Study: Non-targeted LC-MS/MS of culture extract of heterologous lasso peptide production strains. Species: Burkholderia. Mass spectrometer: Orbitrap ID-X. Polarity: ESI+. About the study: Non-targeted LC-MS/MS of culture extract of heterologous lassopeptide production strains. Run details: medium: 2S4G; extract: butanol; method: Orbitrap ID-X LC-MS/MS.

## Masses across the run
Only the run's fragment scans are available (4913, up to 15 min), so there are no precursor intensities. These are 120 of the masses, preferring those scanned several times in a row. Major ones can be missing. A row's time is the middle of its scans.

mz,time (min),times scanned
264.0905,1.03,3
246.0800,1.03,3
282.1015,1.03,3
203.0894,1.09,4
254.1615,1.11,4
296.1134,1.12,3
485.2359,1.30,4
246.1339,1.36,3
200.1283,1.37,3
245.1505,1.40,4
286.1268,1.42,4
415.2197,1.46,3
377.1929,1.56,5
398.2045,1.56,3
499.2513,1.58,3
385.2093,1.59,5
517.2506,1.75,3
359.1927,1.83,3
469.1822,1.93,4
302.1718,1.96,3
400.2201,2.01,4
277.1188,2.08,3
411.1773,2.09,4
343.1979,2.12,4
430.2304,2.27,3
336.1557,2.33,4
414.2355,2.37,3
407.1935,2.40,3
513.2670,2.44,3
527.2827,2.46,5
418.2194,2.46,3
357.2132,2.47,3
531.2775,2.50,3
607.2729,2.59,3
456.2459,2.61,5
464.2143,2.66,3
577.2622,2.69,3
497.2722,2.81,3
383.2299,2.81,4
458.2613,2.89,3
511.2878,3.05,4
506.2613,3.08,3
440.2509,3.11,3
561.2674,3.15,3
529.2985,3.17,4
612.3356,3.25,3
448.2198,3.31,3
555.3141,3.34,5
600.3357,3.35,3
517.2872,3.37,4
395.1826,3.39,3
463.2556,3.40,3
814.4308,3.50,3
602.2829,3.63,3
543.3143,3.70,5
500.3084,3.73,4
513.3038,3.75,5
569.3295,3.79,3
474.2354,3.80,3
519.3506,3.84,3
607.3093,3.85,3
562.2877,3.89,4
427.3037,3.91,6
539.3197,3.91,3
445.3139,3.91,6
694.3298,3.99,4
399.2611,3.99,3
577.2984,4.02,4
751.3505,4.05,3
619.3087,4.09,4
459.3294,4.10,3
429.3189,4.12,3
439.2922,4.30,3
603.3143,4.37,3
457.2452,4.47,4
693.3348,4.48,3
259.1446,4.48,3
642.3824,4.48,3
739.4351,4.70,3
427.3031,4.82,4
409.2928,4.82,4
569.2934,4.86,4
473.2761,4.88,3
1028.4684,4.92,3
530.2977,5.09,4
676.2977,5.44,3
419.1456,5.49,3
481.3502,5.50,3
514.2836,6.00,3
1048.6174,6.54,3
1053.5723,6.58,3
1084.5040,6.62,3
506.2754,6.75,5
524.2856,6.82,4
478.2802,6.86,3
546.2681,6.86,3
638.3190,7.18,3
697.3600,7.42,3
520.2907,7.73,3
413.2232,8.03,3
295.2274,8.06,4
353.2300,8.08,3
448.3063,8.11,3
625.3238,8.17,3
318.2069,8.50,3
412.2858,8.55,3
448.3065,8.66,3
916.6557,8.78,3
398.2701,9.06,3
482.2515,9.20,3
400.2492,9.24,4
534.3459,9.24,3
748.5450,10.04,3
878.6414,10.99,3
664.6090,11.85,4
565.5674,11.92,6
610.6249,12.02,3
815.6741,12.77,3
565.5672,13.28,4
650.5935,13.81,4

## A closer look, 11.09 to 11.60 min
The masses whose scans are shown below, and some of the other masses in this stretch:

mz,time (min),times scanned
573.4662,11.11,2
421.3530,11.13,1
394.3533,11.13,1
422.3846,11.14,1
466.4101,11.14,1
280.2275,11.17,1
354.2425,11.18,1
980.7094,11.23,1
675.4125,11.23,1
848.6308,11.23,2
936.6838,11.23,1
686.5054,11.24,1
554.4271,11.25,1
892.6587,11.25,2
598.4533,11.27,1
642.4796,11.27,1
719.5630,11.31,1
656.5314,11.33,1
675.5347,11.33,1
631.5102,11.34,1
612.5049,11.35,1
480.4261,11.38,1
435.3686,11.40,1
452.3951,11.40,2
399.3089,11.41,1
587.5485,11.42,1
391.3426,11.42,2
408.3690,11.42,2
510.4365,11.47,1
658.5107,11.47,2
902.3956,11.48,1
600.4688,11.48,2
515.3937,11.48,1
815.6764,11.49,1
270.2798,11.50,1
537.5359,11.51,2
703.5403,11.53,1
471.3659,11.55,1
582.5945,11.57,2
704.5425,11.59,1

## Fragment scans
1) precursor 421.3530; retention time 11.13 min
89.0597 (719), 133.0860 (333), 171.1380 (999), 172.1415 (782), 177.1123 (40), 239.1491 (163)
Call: Ion C23H49O6+, likely [M+H]+ of C23H48O6; structure open. Estimated probability 0.75.
Peak assignments: 239.1491: C10H23O6+; 171.1380: C10H19O2+
Possible structures for C23H48O6 [M+H]+ (probability): 2-[2-[2-[2-(2-tridecoxyethoxy)ethoxy]ethoxy]ethoxy]ethanol, CCCCCCCCCCCCCOCCOCCOCCOCCOCCO (0.26); none of these (0.74)

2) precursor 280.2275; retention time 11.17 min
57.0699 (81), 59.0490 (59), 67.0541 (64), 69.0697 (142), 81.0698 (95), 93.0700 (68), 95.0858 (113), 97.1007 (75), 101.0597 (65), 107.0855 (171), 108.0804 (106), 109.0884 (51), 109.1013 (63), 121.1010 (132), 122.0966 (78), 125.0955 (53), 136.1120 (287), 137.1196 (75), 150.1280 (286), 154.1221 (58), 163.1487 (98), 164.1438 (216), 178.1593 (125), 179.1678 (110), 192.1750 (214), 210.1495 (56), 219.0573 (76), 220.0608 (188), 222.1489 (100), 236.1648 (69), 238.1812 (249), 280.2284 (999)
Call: Tentative composition C17H30NO2+. Estimated probability 0.78.
Peak assignments: 280.2284: precursor; 238.1812: C14H24NO2+ (C3H6 lost); 236.1648: C14H22NO2+ (C3H8 lost); 222.1489: C13H20NO2+ (C4H10 lost); 210.1495: C12H20NO2+ (C5H10 lost); 192.1750: C13H22N+ (C4H8O2 lost); 178.1593: C12H20N+; 164.1438: C11H18N+; 163.1487: C12H19+; 154.1221: C9H16NO+; 150.1280: C10H16N+; 136.1120: C9H14N+; 125.0955: C8H13O+; 122.0966: C8H12N+; 121.1010: C9H13+; 109.1013: C8H13+; 108.0804: C7H10N+; 107.0855: C8H11+; 101.0597: C5H9O2+; 97.1007: C7H13+; 95.0858: C7H11+; 93.0700: C7H9+; 81.0698: C6H9+; 69.0697: C5H9+; 67.0541: C5H7+; 59.0490: C3H7O+; 57.0699: C4H9+

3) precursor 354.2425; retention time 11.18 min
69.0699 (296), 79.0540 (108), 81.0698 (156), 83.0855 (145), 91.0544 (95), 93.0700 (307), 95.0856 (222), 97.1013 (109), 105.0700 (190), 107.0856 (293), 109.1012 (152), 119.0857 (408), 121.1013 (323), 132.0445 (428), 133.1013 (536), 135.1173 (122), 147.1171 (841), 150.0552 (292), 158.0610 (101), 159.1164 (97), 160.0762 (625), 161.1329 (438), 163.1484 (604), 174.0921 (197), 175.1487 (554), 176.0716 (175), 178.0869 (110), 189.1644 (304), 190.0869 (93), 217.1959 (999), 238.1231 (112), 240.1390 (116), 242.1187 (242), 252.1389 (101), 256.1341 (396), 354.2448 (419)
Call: Ion C23H32NO2+, likely [M+H]+ of C23H31NO2; structure open. Estimated probability 0.85.
Peak assignments: 354.2448: precursor; 256.1341: C16H18NO2+ (C7H14 lost); 252.1389: C17H18NO+; 240.1390: C16H18NO+; 238.1231: C16H16NO+; 217.1959: C16H25+; 190.0869: C11H12NO2+; 189.1644: C14H21+; 178.0869: C10H12NO2+; 176.0716: C10H10NO2+; 175.1487: C13H19+; 174.0921: C11H12NO+; 163.1484: C12H19+; 161.1329: C12H17+; 160.0762: C10H10NO+; 159.1164: C12H15+; 158.0610: C10H8NO+; 150.0552: C8H8NO2+; 147.1171: C11H15+; 135.1173: C10H15+; 133.1013: C10H13+; 132.0445: C8H6NO+; 121.1013: C9H13+; 119.0857: C9H11+; 109.1012: C8H13+; 107.0856: C8H11+; 105.0700: C8H9+; 97.1013: C7H13+; 95.0856: C7H11+; 93.0700: C7H9+; 91.0544: C7H7+; 83.0855: C6H11+; 81.0698: C6H9+; 79.0540: C6H7+; 69.0699: C5H9+

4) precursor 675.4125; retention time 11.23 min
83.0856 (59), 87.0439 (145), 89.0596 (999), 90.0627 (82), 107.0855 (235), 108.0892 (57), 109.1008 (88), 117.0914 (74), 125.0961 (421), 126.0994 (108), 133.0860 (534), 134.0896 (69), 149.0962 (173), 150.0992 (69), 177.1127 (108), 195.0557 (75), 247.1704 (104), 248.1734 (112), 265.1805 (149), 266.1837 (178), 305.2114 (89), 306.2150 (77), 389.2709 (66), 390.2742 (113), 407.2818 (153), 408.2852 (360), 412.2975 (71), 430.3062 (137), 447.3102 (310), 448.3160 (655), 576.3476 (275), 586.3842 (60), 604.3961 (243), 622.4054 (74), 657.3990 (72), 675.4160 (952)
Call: Low-mass fragments fit 149.0962 C10H13O+, 133.0860 C6H13O3+, 125.0961 C8H13O+, 117.0914 C6H13O2+, 109.1008 C8H13+, 107.0855 C8H11+, 89.0596 C4H9O2+, 87.0439 C4H7O2+, 83.0856 C6H11+. Possible markers: 133.0860 (polyethylene glycol unit), 89.0596 (polyethylene glycol unit). No formula scored well. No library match.

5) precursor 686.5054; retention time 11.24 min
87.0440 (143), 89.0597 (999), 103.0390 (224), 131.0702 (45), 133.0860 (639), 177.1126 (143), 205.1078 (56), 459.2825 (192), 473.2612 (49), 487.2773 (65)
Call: Ion C34H72NO12+, likely [M+NH4]+ of C34H68O12; structure open. Estimated probability 0.98.
Peak assignments: 473.2612: C20H41O12+; 205.1078: C9H17O5+; 177.1126: C8H17O4+; 133.0860: C6H13O3+; 131.0702: C6H11O3+; 103.0390: C4H7O3+; 89.0597: C4H9O2+; 87.0440: C4H7O2+
Possible structures for C34H68O12 [M+NH4]+ (probability): CCCCCCCCCCCCCC(=O)OCCOCCOCCOCCOCCOCCOCCOCCOCCOCCO (0.48); CCCCCCCCCCCCCCOCCOCCOCCOCCOCCOCCOCCOCCOCCOCC(=O)O (0.03); none of these (0.49)

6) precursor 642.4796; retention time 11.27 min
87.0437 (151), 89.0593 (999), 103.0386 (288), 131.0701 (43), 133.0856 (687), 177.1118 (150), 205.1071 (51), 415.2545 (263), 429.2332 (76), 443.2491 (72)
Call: Ion C32H68NO11+, likely [M+NH4]+ of C32H64O11; structure open. Estimated probability 0.98. Likely class: Carboxylic acids and derivatives.
Peak assignments: 443.2491: C19H39O11+; 429.2332: C18H37O11+; 415.2545: C18H39O10+; 205.1071: C9H17O5+; 177.1118: C8H17O4+; 133.0856: C6H13O3+; 131.0701: C6H11O3+; 103.0386: C4H7O3+; 89.0593: C4H9O2+; 87.0437: C4H7O2+
Possible structures for C32H64O11 [M+NH4]+ (probability): CCCCCCCCCCCCCCOC(=O)COCCOCCOCCOCCOCCOCCOCCOCCO (in silico) (0.10); CCCCCCCCCCOCCOCCOCCOCCOCCOCCOCCOCCOCC(=O)OC(C)(C)C (0.04); none of these (0.86)

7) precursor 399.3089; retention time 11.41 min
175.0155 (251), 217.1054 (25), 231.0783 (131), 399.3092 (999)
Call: The ion is C21H44NaO5+. This ion alone may not settle the call.

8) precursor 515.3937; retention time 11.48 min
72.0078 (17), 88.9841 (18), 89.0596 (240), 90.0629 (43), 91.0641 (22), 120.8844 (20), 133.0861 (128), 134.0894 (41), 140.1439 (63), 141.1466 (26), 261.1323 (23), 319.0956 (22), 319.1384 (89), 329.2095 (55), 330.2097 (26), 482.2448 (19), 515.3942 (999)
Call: Tentative composition C27H56NaO7+. This ion alone may not settle the call. Estimated probability 0.59.

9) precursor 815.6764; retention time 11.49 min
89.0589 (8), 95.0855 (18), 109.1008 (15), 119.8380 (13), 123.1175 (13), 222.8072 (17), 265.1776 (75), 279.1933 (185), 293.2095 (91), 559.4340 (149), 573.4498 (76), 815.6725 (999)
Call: Low-mass fragments fit 123.1175 C9H15+, 109.1008 C8H13+, 95.0855 C7H11+. No formula scored well. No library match.

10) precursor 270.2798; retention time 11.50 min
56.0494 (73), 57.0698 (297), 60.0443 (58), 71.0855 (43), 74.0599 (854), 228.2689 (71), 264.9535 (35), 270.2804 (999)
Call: Ion C17H36NO+, likely [M+H]+ of C17H35NO; structure open. Estimated probability 0.94. Likely class: Carboxylic acids and derivatives.
Peak assignments: 270.2804: precursor; 228.2689: C15H34N+ (C2H2O lost); 74.0599: C3H8NO+; 71.0855: C5H11+; 60.0443: C2H6NO+; 57.0698: C4H9+; 56.0494: C3H6N+
Possible structures for C17H35NO [M+H]+ (probability): N-methyl-N-tetradecylacetamide, CCCCCCCCCCCCCCN(C)C(C)=O (0.46); none of these (0.54)

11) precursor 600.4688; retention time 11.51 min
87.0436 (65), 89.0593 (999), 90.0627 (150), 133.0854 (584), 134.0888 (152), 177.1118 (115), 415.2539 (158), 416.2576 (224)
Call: [M+NH4]+ of C30H62O10; probably Polidocanol, CCCCCCCCCCCCOCCOCCOCCOCCOCCOCCOCCOCCOCCO or a near isomer. Estimated probability 0.71. Likely class: Organooxygen compounds.
Peak assignments: 415.2539: C18H39O10+; 177.1118: C8H17O4+; 133.0854: C6H13O3+; 89.0593: C4H9O2+; 87.0436: C4H7O2+

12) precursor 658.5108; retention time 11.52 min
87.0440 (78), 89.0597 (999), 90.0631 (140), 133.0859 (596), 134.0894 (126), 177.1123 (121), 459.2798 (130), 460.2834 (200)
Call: Ion C33H72NO11+, likely [M+NH4]+ of C33H68O11; structure open. Estimated probability 0.75.
Peak assignments: 459.2798: C20H43O11+; 177.1123: C8H17O4+; 133.0859: C6H13O3+; 89.0597: C4H9O2+; 87.0440: C4H7O2+
Possible structures for C33H68O11 [M+NH4]+ (probability): CCCCCCCCCCCC(C)OCCOCCOCCOCCOCCOCCOCCOCCOCCOCCO (0.21); C13-Alcohol-10-ethoxylate, CCCCCCCCCCCCCOCCOCCOCCOCCOCCOCCOCCOCCOCCOCCO (0.17); none of these (0.62)

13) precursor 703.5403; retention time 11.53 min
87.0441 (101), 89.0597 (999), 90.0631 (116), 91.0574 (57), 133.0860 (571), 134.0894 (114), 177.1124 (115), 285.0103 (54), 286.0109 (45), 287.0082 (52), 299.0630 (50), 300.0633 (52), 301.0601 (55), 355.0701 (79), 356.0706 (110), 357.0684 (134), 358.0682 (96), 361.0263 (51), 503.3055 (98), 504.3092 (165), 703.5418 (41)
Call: Low-mass fragments fit 133.0860 C6H13O3+, 89.0597 C4H9O2+, 87.0441 C4H7O2+. Possible markers: 133.0860 (polyethylene glycol unit), 89.0597 (polyethylene glycol unit). No formula scored well. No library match.

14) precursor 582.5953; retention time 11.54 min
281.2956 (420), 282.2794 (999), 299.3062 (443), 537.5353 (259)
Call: Tentatively N-[2-(hexadecanoylamino)ethyl]octadecanamide, CCCCCCCCCCCCCCCCCC(=O)NCCNC(=O)CCCCCCCCCCCCCCC or a related isomer (C36H72N2O2, [M+NH4]+). Estimated probability 0.65.
Peak assignments: 537.5353: C34H69N2O2+ (C2H7N lost); 299.3062: C18H39N2O+; 282.2794: C18H36NO+; 281.2956: C18H37N2+

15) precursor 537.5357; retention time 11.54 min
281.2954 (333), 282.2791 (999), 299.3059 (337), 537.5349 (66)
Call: [M+H]+ of C34H68N2O2; probably N-[2-(hexadecanoylamino)ethyl]hexadecanamide, CCCCCCCCCCCCCCCC(=O)NCCNC(=O)CCCCCCCCCCCCCCC or a near isomer. Estimated probability 0.73.
Peak assignments: 537.5349: precursor; 299.3059: C18H39N2O+; 282.2791: C18H36NO+; 281.2954: C18H37N2+

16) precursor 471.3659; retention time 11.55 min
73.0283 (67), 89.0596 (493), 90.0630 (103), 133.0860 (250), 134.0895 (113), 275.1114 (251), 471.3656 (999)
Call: Ion C25H52NaO6+, likely [M+Na]+ of C25H52O6; structure open. This ion alone may not settle the call. Estimated probability 0.81.
Peak assignments: 471.3656: precursor; 73.0283: C3H5O2+

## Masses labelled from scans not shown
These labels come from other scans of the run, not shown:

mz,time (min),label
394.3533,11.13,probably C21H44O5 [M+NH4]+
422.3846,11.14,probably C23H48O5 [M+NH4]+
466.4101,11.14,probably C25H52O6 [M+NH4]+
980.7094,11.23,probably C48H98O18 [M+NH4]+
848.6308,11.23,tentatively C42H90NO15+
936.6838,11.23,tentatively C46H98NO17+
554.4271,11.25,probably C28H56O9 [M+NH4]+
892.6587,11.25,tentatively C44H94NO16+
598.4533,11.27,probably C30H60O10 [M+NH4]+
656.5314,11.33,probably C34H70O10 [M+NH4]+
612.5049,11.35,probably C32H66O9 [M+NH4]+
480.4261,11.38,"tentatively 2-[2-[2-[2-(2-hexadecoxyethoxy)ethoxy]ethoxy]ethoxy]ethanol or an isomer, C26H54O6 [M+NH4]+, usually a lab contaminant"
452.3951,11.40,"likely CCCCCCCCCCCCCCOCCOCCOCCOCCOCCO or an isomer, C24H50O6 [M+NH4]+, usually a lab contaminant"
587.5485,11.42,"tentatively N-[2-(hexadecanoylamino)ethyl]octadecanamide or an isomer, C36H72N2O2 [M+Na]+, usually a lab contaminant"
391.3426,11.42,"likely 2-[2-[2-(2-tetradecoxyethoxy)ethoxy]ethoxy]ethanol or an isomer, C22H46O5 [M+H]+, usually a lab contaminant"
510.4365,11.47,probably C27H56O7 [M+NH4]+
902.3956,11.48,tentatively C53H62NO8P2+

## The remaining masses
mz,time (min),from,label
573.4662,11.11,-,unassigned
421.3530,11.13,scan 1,probably C23H48O6 [M+H]+
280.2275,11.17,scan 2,tentatively C17H30NO2+
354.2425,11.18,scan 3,probably C23H31NO2 [M+H]+
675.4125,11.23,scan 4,unassigned
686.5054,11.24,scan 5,probably C34H68O12 [M+NH4]+
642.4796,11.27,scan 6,probably C32H64O11 [M+NH4]+
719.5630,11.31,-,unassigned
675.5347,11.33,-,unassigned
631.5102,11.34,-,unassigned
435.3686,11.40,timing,"probably [M+H]+ of the molecule that gives 452.3951 (likely CCCCCCCCCCCCCCOCCOCCOCCOCCOCCO or an isomer), usually a lab contaminant"
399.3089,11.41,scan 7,probably C21H44NaO5+
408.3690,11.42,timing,"probably [M+NH4]+ of the molecule that gives 391.3426 (C22H46O5), usually a lab contaminant"
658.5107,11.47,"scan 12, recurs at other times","probably C33H68O11 [M+NH4]+ (perhaps background, or a peak's tail)"
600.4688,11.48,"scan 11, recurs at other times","likely Polidocanol or an isomer, C30H62O10 [M+NH4]+, usually a lab contaminant (perhaps background, or a peak's tail)"
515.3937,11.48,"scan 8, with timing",probably [M+Na]+ of the molecule that gives 510.4365 (C27H56O7)
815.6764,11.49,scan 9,unassigned
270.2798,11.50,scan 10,probably C17H35NO [M+H]+
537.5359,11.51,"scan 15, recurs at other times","likely N-[2-(hexadecanoylamino)ethyl]hexadecanamide or an isomer, C34H68N2O2 [M+H]+, usually a lab contaminant (perhaps background, or a peak's tail)"
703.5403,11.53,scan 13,unassigned
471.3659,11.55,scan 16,probably C25H52O6 [M+Na]+
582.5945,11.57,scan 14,"tentatively N-[2-(hexadecanoylamino)ethyl]octadecanamide or an isomer, C36H72N2O2 [M+NH4]+, usually a lab contaminant"
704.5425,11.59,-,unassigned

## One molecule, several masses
- At 11.40 min, 2 masses probably come from one molecule, likely CCCCCCCCCCCCCCOCCOCCOCCOCCOCCO or an isomer (C24H50O6), usually a lab contaminant: 452.3951 [M+NH4]+ and 435.3686 [M+H]+.
- At 11.42 min, 2 masses probably come from one molecule, likely 2-[2-[2-(2-tetradecoxyethoxy)ethoxy]ethoxy]ethanol or an isomer (C22H46O5), usually a lab contaminant: 391.3426 [M+H]+ and 408.3690 [M+NH4]+.
- At 11.47 min, 2 masses probably come from one molecule, C27H56O7: 510.4365 [M+NH4]+ and 515.3937 [M+Na]+.